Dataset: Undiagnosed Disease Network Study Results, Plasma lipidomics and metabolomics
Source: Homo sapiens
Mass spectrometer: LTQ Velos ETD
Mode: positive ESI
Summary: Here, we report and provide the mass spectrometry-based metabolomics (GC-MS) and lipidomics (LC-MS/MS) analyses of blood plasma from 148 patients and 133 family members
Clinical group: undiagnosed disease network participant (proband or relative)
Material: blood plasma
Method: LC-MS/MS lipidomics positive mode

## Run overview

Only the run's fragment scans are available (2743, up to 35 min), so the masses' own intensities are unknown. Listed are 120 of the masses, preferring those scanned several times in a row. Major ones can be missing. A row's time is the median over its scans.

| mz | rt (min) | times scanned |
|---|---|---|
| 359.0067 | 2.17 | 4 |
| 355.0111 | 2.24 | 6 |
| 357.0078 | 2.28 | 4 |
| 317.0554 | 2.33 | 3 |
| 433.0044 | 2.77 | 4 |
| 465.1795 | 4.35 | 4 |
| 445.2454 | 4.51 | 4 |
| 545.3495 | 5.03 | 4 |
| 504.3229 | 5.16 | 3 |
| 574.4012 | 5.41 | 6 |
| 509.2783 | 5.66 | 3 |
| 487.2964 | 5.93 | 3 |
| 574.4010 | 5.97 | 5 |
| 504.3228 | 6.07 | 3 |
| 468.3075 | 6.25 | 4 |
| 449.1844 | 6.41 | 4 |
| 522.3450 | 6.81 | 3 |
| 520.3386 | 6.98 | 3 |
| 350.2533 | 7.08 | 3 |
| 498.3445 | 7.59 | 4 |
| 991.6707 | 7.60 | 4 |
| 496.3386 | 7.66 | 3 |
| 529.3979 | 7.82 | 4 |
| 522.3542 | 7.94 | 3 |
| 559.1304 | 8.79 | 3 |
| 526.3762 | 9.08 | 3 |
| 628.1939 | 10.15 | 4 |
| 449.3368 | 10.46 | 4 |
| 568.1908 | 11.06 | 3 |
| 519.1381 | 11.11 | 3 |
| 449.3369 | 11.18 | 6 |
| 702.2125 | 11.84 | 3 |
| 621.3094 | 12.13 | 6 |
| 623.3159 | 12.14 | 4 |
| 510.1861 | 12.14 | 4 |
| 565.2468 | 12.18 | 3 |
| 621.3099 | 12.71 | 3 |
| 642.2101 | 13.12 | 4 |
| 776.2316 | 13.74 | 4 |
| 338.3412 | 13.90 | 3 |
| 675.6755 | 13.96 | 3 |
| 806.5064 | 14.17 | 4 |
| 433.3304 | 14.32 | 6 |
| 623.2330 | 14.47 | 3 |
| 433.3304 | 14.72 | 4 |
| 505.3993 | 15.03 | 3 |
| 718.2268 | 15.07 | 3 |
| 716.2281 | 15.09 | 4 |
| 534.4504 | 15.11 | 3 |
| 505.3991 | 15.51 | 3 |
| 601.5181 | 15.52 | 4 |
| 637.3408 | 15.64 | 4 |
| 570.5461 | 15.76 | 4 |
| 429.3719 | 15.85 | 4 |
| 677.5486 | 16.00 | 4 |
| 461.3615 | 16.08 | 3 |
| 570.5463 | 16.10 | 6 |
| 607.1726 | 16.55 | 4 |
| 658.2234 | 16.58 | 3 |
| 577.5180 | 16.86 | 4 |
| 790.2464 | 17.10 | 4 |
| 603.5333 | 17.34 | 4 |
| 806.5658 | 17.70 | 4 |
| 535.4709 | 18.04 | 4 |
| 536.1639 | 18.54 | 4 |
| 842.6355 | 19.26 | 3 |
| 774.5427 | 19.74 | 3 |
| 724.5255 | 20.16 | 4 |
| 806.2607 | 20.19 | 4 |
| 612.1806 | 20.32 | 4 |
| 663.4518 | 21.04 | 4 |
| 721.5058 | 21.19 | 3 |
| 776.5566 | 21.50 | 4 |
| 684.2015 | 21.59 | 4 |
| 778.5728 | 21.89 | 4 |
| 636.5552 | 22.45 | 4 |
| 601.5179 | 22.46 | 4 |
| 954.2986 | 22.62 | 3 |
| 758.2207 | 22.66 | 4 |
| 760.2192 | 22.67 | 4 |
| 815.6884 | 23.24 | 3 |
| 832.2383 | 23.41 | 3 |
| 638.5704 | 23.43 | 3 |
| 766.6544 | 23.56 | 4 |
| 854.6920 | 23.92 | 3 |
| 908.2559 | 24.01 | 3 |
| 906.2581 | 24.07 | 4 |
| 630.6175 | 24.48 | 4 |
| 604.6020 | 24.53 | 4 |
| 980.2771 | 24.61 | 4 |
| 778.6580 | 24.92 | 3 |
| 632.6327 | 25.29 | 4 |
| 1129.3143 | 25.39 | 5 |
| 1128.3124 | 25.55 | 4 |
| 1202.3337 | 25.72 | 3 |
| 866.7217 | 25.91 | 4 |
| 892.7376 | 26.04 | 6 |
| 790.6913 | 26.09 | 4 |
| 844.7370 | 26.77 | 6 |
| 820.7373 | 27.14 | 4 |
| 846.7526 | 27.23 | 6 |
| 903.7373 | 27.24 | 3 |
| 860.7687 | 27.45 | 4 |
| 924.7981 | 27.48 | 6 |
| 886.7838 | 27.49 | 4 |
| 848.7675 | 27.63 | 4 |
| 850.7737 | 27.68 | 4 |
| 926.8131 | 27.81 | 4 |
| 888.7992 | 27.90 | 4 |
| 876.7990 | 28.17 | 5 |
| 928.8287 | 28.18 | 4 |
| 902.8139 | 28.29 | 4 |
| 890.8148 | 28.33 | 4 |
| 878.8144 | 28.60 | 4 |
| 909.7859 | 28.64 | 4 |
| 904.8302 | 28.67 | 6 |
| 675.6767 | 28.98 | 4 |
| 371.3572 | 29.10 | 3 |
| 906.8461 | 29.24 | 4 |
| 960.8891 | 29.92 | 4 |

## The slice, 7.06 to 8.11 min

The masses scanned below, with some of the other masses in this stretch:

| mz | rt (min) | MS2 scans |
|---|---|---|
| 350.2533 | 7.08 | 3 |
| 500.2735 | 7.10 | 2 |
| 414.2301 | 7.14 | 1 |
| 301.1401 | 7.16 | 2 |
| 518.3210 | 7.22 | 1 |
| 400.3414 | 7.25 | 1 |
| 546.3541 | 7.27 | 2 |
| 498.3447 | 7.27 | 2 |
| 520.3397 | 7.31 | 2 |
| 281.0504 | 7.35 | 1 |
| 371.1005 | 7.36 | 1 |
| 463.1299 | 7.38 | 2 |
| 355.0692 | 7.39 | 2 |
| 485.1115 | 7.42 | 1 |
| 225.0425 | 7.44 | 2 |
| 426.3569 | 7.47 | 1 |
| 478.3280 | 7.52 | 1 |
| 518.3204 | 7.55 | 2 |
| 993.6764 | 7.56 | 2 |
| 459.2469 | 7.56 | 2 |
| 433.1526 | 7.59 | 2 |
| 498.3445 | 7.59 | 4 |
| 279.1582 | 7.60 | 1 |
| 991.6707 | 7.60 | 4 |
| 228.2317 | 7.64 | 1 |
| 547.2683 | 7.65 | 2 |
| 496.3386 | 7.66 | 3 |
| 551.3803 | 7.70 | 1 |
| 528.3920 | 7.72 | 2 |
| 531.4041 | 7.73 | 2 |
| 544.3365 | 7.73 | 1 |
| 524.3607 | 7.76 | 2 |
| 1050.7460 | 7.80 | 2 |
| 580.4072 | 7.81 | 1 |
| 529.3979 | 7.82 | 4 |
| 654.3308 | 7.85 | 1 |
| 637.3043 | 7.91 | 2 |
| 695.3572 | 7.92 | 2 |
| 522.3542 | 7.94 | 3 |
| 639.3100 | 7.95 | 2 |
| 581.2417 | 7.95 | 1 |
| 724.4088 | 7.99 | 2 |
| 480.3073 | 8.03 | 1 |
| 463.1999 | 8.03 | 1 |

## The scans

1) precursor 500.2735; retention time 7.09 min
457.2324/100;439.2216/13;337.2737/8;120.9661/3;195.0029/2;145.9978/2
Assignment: Tentatively the lipid LPE 18:2 (C23H44NO7P, [M+Na]+). Confidence 0.53.
Peaks: 337.2737 = C21H37O3+; 439.2216 = C21H37NaO6P+; 457.2324 = C21H39NaO7P+

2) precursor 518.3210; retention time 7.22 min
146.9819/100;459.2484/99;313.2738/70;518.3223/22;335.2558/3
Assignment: Tentatively the lipid LPC 16:0 (C24H50NO7P, [M+Na]+). Confidence 0.64.
Peaks: 146.9819 = C2H5NaO4P+; 313.2738 = C19H37O3+; 459.2484 = C21H41NaO7P+; 518.3223 = C24H50NNaO7P+ (precursor)

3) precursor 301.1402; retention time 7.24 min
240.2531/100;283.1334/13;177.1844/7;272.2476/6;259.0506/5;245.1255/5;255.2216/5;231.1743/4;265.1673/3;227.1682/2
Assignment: Composition C16H22NaO4+; not identified further. Another ion of the same compound would help confirm this. Much of the strong signal is not assigned to this ion.

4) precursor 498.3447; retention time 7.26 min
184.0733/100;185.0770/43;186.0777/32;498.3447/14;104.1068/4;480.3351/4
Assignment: Best ion formula, uncertain: C24H51NO7P+. Confidence 0.88. Likely class: Glycerophospholipids. The selected precursor is its M+2 isotope peak.

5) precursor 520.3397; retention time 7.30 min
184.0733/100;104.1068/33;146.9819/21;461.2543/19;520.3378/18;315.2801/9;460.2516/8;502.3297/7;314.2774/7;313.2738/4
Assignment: Tentatively the lipid LPC 18:2 (C26H50NO7P, [M+H]+). Confidence 0.59.
Peaks: 104.1068 = C5H14NO+; 184.0733 = C5H15NO4P+; 313.2738 = C19H37O3+; 502.3297 = C26H49NO6P+; 520.3378 = C26H51NO7P+ (precursor)

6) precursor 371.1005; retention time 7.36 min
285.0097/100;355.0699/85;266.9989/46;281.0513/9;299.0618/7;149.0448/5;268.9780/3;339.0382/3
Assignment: Likely siloxane background ion. A better scan would help confirm this. Confidence 0.93.

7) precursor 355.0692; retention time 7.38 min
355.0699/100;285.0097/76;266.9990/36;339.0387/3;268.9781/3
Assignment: Likely siloxane background ion. Confidence 0.95.

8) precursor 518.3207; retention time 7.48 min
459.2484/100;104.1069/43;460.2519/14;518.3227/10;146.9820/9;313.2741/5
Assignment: Likely the lipid LPC 16:0 (C24H50NO7P, [M+Na]+). Confidence 0.72.
Peaks: 104.1069 = C5H14NO+; 146.9820 = C2H5NaO4P+; 313.2741 = C19H37O3+; 459.2484 = C21H41NaO7P+; 518.3227 = C24H50NNaO7P+ (precursor)

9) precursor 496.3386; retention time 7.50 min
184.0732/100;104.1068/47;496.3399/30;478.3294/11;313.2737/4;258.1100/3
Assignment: lysophosphatidylcholine; LPC 16:0; C24H50NO7P; [M+H]+.
Peaks: 104.1068 = C5H14NO+; 184.0732 = C5H15NO4P+; 478.3294 = C24H49NO6P+; 496.3399 = C24H51NO7P+ (precursor)

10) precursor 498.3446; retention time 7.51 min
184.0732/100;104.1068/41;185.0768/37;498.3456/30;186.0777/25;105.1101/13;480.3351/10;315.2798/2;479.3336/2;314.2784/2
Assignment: Best ion formula, uncertain: C24H51NO7P+. The selected precursor is its M+2 isotope peak. Confidence 0.83.

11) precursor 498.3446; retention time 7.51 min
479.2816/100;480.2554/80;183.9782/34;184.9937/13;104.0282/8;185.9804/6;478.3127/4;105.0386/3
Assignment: Best ion formula, uncertain: C24H51NO7P+. The selected precursor is its M+2 isotope peak.

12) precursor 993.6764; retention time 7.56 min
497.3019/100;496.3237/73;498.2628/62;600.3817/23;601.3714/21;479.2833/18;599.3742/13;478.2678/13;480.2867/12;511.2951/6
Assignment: Best ion formula, uncertain: C48H101N2O14P2+. The selected precursor is its M+2 isotope peak. Confidence 0.87.

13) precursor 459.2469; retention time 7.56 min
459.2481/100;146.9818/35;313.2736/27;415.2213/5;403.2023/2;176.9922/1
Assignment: Tentatively C=COP(=O)(O)OCC(O)COC(=O)CCCCCCCCCCCCCCC or a related isomer (C21H41O7P, [M+Na]+). Confidence 0.51. Likely class: Glycerophospholipids.
Chance of each structure for C21H41O7P [M+Na]+: C=COP(=O)(O)OCC(O)COC(=O)CCCCCCCCCCCCCCC (25%); CCCCCCCCCCCCCCCC(=O)OCC(O)COP1(=O)OCCO1 (in silico) (10%); none of these (65%)
Peaks: 146.9818 = C2H5NaO4P+; 313.2736 = C19H37O3+; 415.2213 = C19H37NaO6P+; 459.2481 = C21H41NaO7P+ (precursor)

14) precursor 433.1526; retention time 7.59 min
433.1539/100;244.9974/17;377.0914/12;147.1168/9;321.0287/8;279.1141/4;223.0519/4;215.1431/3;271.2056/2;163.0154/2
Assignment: Neutral losses: C4H8 to 377.0914. By mass alone: 147.1168 C11H15+. Formula candidates: C19H31O7P2+, score 0.41; C24H27NaO4P+, score 0.13. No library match.

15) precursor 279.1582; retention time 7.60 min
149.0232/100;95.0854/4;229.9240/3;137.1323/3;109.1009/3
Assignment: C16H23O4+; most likely C16H22O4 as [M+H]+. No structure assigned. Confidence 0.91. Likely class: Benzene and substituted derivatives.
Peaks: 149.0232 = C8H5O3+

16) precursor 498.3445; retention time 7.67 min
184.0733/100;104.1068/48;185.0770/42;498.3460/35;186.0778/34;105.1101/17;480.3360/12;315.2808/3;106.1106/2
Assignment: Best ion formula, uncertain: C24H51NO7P+. The selected precursor is its M+2 isotope peak. Confidence 0.72.

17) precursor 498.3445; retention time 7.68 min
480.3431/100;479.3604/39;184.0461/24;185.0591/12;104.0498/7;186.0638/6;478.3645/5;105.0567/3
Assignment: Best ion formula, uncertain: C24H51NO7P+. The selected precursor is its M+2 isotope peak.

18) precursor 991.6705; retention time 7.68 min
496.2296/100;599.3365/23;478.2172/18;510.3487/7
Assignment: This mass peaks at the same time as that of scan 8, and the two masses fit one molecule, C24H50NO7P, as [M+Na]+ there and [2M+H]+ here. That would make the ion C48H101N2O14P2+.

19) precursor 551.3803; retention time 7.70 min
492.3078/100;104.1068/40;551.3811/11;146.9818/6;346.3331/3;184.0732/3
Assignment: Neutral losses: C3H9N to 492.3078. By mass alone: 104.1068 C5H14NO+. Possible markers: 104.1068 (choline). No confident formula. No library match.

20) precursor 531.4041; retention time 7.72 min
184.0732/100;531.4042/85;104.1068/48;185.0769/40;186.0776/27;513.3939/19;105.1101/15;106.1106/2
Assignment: Neutral losses: H2O to 513.3939. By mass alone: 104.1068 C5H14NO+. Possible markers: 104.1068 (choline). No confident formula. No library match.

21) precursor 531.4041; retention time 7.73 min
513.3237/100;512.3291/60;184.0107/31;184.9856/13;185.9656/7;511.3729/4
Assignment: Best ion formula, uncertain: C33H55O5+. A better scan would help confirm this. Much of the strong signal is not assigned to this ion.

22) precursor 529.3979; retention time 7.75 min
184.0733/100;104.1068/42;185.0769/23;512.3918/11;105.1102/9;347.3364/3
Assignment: By mass alone: 104.1068 C5H14NO+. Possible markers: 104.1068 (choline). Formula candidates: C25H58N2O7P+, score 0.09. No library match.

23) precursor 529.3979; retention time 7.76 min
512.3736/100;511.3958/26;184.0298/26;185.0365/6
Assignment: Best ion formula, uncertain: C32H53N2O4+. A better scan would help confirm this. Confidence 0.81.
Peaks: 512.3736 = C32H50NO4+

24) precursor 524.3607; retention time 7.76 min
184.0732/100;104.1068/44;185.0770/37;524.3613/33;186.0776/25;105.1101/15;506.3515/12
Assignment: Composition C26H53NO7P+; not identified further. Confidence 0.97. Likely class: Glycerophospholipids. The selected precursor is its M+2 isotope peak.

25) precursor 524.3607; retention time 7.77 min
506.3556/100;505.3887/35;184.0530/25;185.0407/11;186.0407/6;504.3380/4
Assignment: Composition C26H53NO7P+; not identified further. The selected precursor is its M+2 isotope peak.

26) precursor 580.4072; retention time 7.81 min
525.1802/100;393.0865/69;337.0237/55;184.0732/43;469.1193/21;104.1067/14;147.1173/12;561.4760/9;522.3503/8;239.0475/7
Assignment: Best ion formula, uncertain: C28H59N3O7P+. A better scan would help confirm this. Much of the strong signal is not assigned to this ion.

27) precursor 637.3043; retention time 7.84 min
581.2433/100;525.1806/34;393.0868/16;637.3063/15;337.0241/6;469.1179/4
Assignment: Best ion formula, uncertain: C33H51O8P2+. Another ion of the same compound would help confirm this. Confidence 0.69.
Peaks: 337.0241 = C11H15O8P2+; 393.0868 = C15H23O8P2+; 525.1806 = C25H35O8P2+; 581.2433 = C29H43O8P2+; 637.3063 = C33H51O8P2+ (precursor)

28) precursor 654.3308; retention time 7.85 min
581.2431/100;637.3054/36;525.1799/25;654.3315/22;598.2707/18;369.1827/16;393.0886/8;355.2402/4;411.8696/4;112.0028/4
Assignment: Best ion formula, uncertain: C33H54NO8P2+. Confidence 0.58.
Chance of each structure for C33H50O8P2 [M+NH4]+: CC(C)(C)c1ccc(OP2(=O)OCC3(CO2)COP(=O)(Oc2ccc(C(C)(C)C)cc2C(C)(C)C)OC3)c(C(C)(C)C)c1 (33%); none of these (67%)
Peaks: 369.1827 = C19H30O5P+; 525.1799 = C25H35O8P2+; 581.2431 = C29H43O8P2+; 598.2707 = C29H46NO8P2+; 637.3054 = C33H51O8P2+; 654.3315 = C33H54NO8P2+ (precursor)

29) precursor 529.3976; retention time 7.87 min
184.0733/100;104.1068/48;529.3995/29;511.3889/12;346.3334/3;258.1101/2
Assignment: Neutral losses: H2O to 511.3889. Formula candidates: C32H53N2O4+, score 0.65; C25H58N2O7P+, score 0.32. Top candidate: [M+H]+ of C32H52N2O4. Under C32H53N2O4+: fragments: 511.3889 C32H51N2O3+, 104.1068 C5H14NO+. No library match.

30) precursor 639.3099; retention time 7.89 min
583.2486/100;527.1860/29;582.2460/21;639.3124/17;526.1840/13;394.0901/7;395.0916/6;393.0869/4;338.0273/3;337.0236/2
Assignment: Neutral losses: C4H8 to 583.2486. Formula candidates: C31H47N2O12+, score 0.12. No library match.

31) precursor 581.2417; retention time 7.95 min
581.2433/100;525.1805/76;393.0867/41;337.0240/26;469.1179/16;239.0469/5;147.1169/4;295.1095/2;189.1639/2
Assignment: Neutral losses: C4H8 to 525.1805. By mass alone: 147.1169 C11H15+. Formula candidates: C30H37N4O6S+, score 0.09. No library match.

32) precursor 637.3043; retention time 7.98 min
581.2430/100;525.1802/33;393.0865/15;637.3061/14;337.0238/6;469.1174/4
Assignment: Best ion formula, uncertain: C33H51O8P2+. Another ion of the same compound would help confirm this. Confidence 0.72.
Peaks: 337.0238 = C11H15O8P2+; 393.0865 = C15H23O8P2+; 525.1802 = C25H35O8P2+; 581.2430 = C29H43O8P2+; 637.3061 = C33H51O8P2+ (precursor)

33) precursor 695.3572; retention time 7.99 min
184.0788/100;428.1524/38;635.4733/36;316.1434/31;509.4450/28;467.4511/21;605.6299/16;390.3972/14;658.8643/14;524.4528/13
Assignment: Best ion formula, uncertain: C35H57N2O8P2+. Another ion of the same compound would help confirm this.

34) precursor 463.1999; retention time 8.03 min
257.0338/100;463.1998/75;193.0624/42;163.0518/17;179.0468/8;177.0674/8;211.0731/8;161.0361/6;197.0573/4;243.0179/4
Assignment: Formula candidates: C21H37O7P2+, score 0.37. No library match.

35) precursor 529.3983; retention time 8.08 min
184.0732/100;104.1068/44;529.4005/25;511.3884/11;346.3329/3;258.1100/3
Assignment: Neutral losses: H2O to 511.3884. Formula candidates: C32H53N2O4+, score 0.82; C25H58N2O7P+, score 0.15. Top candidate: [M+H]+ of C32H52N2O4. Under C32H53N2O4+: fragments: 511.3884 C32H51N2O3+, 104.1068 C5H14NO+. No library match.

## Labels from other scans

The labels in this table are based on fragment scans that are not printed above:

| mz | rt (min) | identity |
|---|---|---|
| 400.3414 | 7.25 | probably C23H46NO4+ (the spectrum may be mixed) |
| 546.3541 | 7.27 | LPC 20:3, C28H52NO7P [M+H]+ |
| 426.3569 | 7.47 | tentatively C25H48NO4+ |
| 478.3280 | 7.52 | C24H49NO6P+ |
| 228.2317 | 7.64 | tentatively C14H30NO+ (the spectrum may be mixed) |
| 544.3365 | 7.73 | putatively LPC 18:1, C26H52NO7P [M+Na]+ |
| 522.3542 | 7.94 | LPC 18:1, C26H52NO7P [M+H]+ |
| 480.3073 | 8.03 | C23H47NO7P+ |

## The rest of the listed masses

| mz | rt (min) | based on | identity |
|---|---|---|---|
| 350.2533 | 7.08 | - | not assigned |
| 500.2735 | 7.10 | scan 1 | tentatively LPE 18:2, C23H44NO7P [M+Na]+ |
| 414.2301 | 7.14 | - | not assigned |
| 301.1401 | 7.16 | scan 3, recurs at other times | probably C16H22NaO4+ (the spectrum may be mixed) (perhaps background, or a peak's tail) |
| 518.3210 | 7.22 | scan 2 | tentatively LPC 16:0, C24H50NO7P [M+Na]+ |
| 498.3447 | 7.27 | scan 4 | perhaps an isotope peak of C24H51NO7P+ |
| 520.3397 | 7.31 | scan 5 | tentatively LPC 18:2, C26H50NO7P [M+H]+ |
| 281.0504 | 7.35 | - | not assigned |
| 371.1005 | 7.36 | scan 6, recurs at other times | probably a siloxane background ion (perhaps background, or a peak's tail) |
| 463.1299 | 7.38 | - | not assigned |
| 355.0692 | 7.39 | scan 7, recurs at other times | probably a siloxane background ion (perhaps background, or a peak's tail) |
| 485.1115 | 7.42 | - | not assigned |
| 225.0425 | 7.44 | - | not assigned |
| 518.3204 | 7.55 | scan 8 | likely LPC 16:0, C24H50NO7P [M+Na]+ |
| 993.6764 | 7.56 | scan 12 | perhaps an isotope peak of C48H101N2O14P2+ |
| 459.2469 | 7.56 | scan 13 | tentatively C=COP(=O)(O)OCC(O)COC(=O)CCCCCCCCCCCCCCC or an isomer, C21H41O7P [M+Na]+ |
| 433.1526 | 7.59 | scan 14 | not assigned |
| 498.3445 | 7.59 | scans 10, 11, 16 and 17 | perhaps an isotope peak of C24H51NO7P+ |
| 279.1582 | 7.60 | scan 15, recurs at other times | probably C16H22O4 [M+H]+ (perhaps background, or a peak's tail) |
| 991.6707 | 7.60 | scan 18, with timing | probably [2M+H]+ of the molecule that gives 496.3386 (LPC 16:0) |
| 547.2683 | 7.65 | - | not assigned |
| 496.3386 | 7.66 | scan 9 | LPC 16:0, C24H50NO7P [M+H]+ |
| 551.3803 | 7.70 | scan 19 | not assigned |
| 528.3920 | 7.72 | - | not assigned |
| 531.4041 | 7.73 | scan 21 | tentatively C33H55O5+ (the spectrum may be mixed) |
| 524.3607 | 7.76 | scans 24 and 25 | perhaps an isotope peak of C26H53NO7P+ |
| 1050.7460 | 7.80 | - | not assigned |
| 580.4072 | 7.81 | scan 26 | tentatively C28H59N3O7P+ (the spectrum may be mixed) |
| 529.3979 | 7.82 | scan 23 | tentatively C32H53N2O4+ |
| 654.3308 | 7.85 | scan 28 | tentatively C33H54NO8P2+ |
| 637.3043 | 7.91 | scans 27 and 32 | tentatively C33H51O8P2+ |
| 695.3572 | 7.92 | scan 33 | tentatively C35H57N2O8P2+ |
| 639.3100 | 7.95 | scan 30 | not assigned |
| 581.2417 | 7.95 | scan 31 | not assigned |
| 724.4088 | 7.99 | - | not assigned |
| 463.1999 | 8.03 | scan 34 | not assigned |

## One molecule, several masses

- At 7.66 min, 2 masses probably come from one molecule, LPC 16:0 (C24H50NO7P): 496.3386 [M+H]+ and 991.6707 [2M+H]+.